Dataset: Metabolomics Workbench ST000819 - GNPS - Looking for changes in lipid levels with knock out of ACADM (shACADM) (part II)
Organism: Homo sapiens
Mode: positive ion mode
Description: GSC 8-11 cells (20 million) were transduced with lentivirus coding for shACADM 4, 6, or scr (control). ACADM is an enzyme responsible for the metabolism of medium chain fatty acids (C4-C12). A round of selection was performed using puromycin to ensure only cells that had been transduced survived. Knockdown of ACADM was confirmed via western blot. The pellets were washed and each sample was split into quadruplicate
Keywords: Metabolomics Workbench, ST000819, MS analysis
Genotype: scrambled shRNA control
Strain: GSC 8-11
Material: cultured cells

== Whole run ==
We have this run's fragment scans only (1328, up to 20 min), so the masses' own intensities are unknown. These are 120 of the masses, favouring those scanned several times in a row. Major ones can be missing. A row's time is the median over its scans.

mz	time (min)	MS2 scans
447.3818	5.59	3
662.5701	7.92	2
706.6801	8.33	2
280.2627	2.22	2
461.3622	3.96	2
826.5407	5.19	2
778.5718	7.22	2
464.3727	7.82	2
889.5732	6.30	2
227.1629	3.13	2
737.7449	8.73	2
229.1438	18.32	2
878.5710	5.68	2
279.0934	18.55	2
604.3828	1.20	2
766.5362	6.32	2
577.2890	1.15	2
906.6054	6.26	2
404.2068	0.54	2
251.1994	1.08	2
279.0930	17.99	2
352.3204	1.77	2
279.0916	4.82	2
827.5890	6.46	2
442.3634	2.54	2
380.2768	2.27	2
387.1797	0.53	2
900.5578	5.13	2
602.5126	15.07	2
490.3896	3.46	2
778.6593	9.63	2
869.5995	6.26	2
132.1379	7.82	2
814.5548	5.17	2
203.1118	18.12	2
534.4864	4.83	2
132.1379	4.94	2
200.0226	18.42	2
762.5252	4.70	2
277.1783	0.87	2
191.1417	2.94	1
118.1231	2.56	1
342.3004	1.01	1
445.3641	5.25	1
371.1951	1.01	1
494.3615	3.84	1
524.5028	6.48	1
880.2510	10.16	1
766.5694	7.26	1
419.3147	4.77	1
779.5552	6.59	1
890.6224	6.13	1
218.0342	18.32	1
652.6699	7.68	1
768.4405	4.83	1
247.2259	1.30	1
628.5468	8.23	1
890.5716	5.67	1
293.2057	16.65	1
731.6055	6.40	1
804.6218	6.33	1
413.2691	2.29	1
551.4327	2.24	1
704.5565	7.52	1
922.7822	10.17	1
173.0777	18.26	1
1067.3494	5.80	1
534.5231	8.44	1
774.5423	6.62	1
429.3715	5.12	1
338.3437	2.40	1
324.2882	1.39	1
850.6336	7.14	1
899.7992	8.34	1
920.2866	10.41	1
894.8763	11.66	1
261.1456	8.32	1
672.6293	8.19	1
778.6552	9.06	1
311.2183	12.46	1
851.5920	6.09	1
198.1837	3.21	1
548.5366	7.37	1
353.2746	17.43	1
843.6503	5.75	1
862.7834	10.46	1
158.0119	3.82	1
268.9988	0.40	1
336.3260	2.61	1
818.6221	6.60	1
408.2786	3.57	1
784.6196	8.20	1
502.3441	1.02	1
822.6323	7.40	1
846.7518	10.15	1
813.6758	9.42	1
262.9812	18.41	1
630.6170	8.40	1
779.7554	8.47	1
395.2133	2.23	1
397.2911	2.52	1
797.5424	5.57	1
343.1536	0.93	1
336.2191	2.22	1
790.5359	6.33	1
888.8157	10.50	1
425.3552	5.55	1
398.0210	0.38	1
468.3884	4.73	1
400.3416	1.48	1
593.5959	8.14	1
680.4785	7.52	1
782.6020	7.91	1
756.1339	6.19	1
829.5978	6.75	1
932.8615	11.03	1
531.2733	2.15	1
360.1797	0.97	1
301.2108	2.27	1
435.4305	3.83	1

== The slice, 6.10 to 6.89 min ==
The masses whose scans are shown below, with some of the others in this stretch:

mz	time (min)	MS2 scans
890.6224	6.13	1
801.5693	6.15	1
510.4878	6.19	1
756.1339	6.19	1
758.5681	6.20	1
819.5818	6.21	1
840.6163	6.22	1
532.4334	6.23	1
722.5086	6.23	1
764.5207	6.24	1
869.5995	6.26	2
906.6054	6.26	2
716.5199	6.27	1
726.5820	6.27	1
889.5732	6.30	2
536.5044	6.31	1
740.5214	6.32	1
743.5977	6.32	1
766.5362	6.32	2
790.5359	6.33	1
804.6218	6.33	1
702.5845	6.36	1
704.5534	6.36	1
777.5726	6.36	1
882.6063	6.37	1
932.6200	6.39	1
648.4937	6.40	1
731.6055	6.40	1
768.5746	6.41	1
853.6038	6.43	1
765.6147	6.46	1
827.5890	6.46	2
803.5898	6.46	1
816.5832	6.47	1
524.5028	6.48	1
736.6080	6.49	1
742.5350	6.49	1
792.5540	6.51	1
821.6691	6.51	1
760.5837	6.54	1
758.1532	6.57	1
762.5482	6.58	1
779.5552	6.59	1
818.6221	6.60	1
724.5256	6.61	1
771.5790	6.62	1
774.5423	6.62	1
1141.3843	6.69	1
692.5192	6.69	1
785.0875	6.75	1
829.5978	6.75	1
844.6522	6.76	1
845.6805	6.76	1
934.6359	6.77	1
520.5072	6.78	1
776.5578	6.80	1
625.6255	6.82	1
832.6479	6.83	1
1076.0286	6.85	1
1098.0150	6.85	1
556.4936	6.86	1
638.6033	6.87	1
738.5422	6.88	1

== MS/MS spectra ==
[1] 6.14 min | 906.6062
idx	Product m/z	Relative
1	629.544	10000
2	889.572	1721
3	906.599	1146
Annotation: [M+NH4]+ of PI 38:3, C47H85O13P (rule-based lipid annotation).
Peak assignments: 889.572 C47H86O13P+ (loss of NH3); 906.599 C47H89NO13P+ (precursor)

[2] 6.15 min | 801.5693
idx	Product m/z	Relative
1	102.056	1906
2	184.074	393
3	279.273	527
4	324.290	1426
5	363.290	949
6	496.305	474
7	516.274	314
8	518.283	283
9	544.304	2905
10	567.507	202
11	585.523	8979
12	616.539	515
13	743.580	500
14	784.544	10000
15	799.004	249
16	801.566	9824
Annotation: Losses from the precursor: NH3 to 784.544. Small ions: 102.056 C4H8NO2+. No formula scored well. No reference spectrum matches.

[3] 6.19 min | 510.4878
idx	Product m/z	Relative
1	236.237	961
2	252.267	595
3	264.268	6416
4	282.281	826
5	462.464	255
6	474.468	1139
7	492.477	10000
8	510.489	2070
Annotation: [M+H]+ of Cer 18:1;O2/14:0, C32H63NO3 (rule-based lipid annotation).
Peak assignments: 236.237 C16H30N+; 252.267 C17H34N+; 264.268 C18H34N+; 282.281 C18H36NO+; 474.468 C32H60NO+ (loss of 2 H2O); 492.477 C32H62NO2+ (loss of H2O); 510.489 C32H64NO3+ (precursor)

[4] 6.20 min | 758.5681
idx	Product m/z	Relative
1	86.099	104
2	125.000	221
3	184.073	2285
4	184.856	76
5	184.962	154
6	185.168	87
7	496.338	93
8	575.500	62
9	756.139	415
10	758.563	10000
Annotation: Level 3: PC 34:2 | C42H80NO8P | [M+H]+.
Peak assignments: 125.000 C2H6O4P+; 184.073 C5H15NO4P+; 496.338 C24H51NO7P+; 758.563 C42H81NO8P+ (precursor)

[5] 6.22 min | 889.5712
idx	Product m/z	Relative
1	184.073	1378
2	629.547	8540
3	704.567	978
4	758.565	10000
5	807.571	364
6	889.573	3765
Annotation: Elutes with scan 1, and the two masses fit one molecule, C47H85O13P, as [M+NH4]+ there and [M+H]+ here. The ion is then C47H86O13P+.

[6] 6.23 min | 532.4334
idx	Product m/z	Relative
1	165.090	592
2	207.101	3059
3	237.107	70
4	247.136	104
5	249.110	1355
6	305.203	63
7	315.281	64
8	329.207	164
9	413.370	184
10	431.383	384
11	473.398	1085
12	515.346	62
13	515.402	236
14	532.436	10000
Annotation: Likely formula C33H54O4 ([M+NH4]+, ion C33H58NO4+). (p = 0.96).
Peak assignments: 165.090 C10H13O2+; 207.101 C12H15O3+; 249.110 C14H17O4+; 473.398 C31H53O3+ (loss of C2H5NO); 532.436 C33H58NO4+ (precursor)
Structure candidates for C33H54O4 [M+NH4]+, most likely first: C=C(CCCC(C)CCCC(C)CCCC(C)C)CCc1c(C)c(OC(C)=O)c(C)c(C)c1OC(C)=O (in silico) (11%); CCCCCCCCCCCCCCCCC(C)=CCc1c(C)c(OC(C)=O)c(C)c(C)c1OC(C)=O (6%); none of these (83%)

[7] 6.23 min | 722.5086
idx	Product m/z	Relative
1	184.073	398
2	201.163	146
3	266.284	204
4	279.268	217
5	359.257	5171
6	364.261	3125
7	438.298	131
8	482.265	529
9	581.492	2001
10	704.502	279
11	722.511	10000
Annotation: Ion formula C41H73NO7P+; adduct and structure open. (p = 1.00). Likely class: Glycerophospholipids.
Peak assignments: 184.073 C5H15NO4P+; 279.268 C19H35O+; 359.257 C23H35O3+; 482.265 C25H41NO6P+; 581.492 C39H65O3+; 704.502 C41H71NO6P+ (loss of H2O); 722.511 C41H73NO7P+ (precursor)

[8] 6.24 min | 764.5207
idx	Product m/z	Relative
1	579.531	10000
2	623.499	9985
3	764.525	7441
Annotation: Level 3: PE 38:6 | C43H74NO8P | [M+H]+.
Peak assignments: 579.531 C37H71O4+; 764.525 C43H75NO8P+ (precursor)

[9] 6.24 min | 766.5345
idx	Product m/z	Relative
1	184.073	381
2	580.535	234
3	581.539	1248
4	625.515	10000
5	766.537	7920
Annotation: Fragments are those of a phosphatidylethanolamine. Mass fits PE 38:5, C43H76NO8P, as [M+H]+.

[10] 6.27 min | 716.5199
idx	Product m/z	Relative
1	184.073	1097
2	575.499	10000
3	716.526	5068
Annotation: Ion formula C39H75NO8P+; adduct and structure open. (p = 1.00). Likely class: Glycerophospholipids.
Peak assignments: 184.073 C5H15NO4P+; 575.499 C37H67O4+; 716.526 C39H75NO8P+ (precursor)

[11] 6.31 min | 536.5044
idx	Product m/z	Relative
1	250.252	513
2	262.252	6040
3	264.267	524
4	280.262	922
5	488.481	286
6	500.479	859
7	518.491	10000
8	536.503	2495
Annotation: Likely formula C34H65NO3 ([M+H]+, ion C34H66NO3+). (p = 1.00). Likely class: Sphingolipids.
Peak assignments: 250.252 C17H32N+; 262.252 C18H32N+; 264.267 C18H34N+; 280.262 C18H34NO+; 500.479 C34H62NO+ (loss of 2 H2O); 518.491 C34H64NO2+ (loss of H2O); 536.503 C34H66NO3+ (precursor)

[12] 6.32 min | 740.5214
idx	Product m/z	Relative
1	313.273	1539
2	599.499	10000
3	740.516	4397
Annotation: [M+H]+ of PE 36:4, C41H74NO8P (rule-based lipid annotation).
Peak assignments: 313.273 C19H37O3+; 740.516 C41H75NO8P+ (precursor)

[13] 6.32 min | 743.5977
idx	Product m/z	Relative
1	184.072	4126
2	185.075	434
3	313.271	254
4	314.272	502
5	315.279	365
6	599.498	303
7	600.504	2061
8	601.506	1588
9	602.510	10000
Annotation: Probably SM 37:2;O2, C42H83N2O6P, as [M+H]+. A better scan would help confirm this. (p = 0.73).
Peak assignments: 184.072 C5H15NO4P+

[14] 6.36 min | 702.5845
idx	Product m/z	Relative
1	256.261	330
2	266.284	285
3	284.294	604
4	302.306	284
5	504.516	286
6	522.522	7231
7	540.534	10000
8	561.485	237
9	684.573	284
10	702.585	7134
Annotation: C40H79NO8, [M+H]+: HexCer 34:0;O2 or an isomer (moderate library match).
Peak assignments: 256.261 C16H34NO+; 266.284 C18H36N+; 284.294 C18H38NO+; 504.516 C34H66NO+; 522.522 C34H68NO2+; 540.534 C34H70NO3+; 702.585 C40H80NO8+ (precursor)

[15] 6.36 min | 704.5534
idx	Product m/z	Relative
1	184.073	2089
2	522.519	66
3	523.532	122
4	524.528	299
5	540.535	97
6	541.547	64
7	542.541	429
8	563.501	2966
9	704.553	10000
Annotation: ether phosphatidylcholine; PC O-31:1; C39H78NO7P; [M+H]+.
Peak assignments: 184.073 C5H15NO4P+; 563.501 C36H67O4+; 704.553 C39H79NO7P+ (precursor)

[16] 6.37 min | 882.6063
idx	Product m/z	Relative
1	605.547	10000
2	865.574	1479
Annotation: Likely formula C45H85O13P ([M+NH4]+, ion C45H89NO13P+). (p = 1.00). Likely class: Glycerophospholipids.
Peak assignments: 605.547 C39H73O4+; 865.574 C45H86O13P+ (loss of NH3)

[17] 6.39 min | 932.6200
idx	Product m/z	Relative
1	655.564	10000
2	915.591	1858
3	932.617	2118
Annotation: Likely formula C49H87O13P ([M+NH4]+, ion C49H91NO13P+). (p = 1.00). Likely class: Glycerophospholipids.
Peak assignments: 655.564 C43H75O4+; 915.591 C49H88O13P+ (loss of NH3); 932.617 C49H91NO13P+ (precursor)

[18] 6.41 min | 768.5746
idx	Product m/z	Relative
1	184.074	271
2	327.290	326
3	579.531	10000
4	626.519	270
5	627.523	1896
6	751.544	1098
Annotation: Fragments are those of a phosphatidylglycerol (or its isomer BMP). Mass fits PG 34:0, C40H79O10P, as [M+NH4]+.
Peak assignments: 627.523 C37H71O7+; 751.544 C40H80O10P+ (loss of NH3)

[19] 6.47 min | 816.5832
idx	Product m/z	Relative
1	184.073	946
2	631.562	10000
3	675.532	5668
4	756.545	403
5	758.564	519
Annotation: Best ion formula, uncertain: C48H83NO7P+. A better scan would help confirm this. (p = 0.54).
Peak assignments: 184.073 C5H15NO4P+

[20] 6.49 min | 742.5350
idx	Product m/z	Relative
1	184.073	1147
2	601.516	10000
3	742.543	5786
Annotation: Ion formula C41H77NO8P+; adduct and structure open. (p = 0.90). Likely class: Glycerophospholipids.
Peak assignments: 184.073 C5H15NO4P+; 601.516 C39H69O4+; 742.543 C41H77NO8P+ (precursor)

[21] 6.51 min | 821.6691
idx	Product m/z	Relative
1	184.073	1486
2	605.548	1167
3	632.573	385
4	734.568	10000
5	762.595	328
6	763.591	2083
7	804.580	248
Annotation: Ion formula C45H94N2O8P+; adduct and structure open. (p = 0.97).
Peak assignments: 184.073 C5H15NO4P+; 734.568 C40H81NO8P+ (loss of C5H13N); 763.591 C41H84N2O8P+ (loss of C4H10)

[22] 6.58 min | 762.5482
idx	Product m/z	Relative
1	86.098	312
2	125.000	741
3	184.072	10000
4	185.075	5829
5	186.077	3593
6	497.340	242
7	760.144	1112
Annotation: Best ion formula, uncertain: C44H77NO7P+. (p = 0.78). Likely class: Glycerophospholipids.
Peak assignments: 125.000 C2H6O4P+; 184.072 C5H15NO4P+; 186.077 C8H12NO4+

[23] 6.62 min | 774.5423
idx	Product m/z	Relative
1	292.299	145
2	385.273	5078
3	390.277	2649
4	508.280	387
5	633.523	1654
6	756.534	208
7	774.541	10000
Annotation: Likely formula C45H76NO7P ([M+H]+, ion C45H77NO7P+). (p = 1.00). Likely class: Glycerophospholipids.
Peak assignments: 508.280 C27H43NO6P+; 633.523 C43H69O3+; 756.534 C45H75NO6P+ (loss of H2O); 774.541 C45H77NO7P+ (precursor)

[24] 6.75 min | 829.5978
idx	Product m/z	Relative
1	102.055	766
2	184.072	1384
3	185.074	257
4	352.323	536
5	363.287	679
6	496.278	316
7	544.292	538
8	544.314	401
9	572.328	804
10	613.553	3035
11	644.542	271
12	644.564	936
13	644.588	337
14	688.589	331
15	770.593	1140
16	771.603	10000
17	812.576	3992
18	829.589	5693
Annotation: Losses from the precursor: NH3 to 812.576. Small ions: 102.055 C4H8NO2+. No formula scored well. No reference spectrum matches.

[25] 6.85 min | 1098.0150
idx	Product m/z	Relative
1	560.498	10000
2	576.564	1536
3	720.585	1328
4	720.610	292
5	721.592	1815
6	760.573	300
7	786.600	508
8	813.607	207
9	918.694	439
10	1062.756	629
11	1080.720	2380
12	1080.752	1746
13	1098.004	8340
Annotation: Ion formula C68H134N2NaO6+; adduct and structure open. This ion alone may not settle the call. Much of the strong signal is not assigned to this ion.

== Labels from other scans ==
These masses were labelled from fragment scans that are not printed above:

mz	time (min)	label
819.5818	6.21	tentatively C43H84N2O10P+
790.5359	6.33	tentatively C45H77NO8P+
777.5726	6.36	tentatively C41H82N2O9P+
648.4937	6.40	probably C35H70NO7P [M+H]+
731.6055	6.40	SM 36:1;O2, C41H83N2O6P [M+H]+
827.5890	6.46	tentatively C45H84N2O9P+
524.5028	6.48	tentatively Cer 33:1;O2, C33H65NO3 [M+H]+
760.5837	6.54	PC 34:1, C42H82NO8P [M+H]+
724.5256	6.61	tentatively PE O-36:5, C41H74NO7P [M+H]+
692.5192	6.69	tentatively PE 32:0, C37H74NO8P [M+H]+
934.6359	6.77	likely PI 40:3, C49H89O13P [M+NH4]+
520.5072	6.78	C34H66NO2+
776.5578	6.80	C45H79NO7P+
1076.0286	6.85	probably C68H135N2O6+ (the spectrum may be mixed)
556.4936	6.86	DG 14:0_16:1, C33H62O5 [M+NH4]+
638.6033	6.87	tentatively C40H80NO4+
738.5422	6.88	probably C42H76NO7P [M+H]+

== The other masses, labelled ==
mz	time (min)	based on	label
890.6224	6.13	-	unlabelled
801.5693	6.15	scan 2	unlabelled
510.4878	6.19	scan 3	Cer 18:1;O2/14:0, C32H63NO3 [M+H]+
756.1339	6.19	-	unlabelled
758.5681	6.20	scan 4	PC 34:2, C42H80NO8P [M+H]+
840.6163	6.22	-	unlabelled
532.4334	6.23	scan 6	probably C33H54O4 [M+NH4]+
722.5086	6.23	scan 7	C41H73NO7P+
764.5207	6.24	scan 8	PE 38:6, C43H74NO8P [M+H]+
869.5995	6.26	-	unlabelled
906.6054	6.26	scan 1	PI 38:3, C47H85O13P [M+NH4]+
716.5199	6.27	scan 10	C39H75NO8P+
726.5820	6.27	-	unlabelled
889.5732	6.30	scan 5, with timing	probably [M+H]+ of the molecule that gives 906.6054 (PI 38:3)
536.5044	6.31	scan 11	probably C34H65NO3 [M+H]+
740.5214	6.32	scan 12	PE 36:4, C41H74NO8P [M+H]+
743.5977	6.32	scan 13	likely SM 37:2;O2, C42H83N2O6P [M+H]+
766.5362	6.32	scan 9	PE 38:5, C43H76NO8P [M+H]+
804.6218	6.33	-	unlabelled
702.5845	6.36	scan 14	tentatively HexCer 34:0;O2 or an isomer, C40H79NO8 [M+H]+
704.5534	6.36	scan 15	PC O-31:1, C39H78NO7P [M+H]+
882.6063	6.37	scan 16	probably C45H85O13P [M+NH4]+
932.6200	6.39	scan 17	probably C49H87O13P [M+NH4]+
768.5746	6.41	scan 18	PG 34:0 or its isomer BMP, C40H79O10P [M+NH4]+
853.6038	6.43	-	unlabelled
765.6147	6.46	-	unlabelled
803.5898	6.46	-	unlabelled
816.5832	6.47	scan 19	tentatively C48H83NO7P+
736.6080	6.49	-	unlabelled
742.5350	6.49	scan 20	C41H77NO8P+
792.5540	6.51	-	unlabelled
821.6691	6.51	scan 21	C45H94N2O8P+
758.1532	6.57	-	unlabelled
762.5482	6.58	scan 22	tentatively C44H77NO7P+
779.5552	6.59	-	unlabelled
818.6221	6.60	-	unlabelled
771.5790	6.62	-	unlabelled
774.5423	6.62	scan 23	probably C45H76NO7P [M+H]+
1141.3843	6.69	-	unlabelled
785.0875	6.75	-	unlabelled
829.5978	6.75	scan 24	unlabelled
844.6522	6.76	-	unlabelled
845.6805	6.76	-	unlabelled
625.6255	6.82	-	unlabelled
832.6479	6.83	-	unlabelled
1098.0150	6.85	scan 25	probably C68H134N2NaO6+ (the spectrum may be mixed)

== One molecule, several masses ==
- At 6.26 min, 2 masses probably come from one molecule, PI 38:3 (C47H85O13P): 906.6054 [M+NH4]+ and 889.5732 [M+H]+.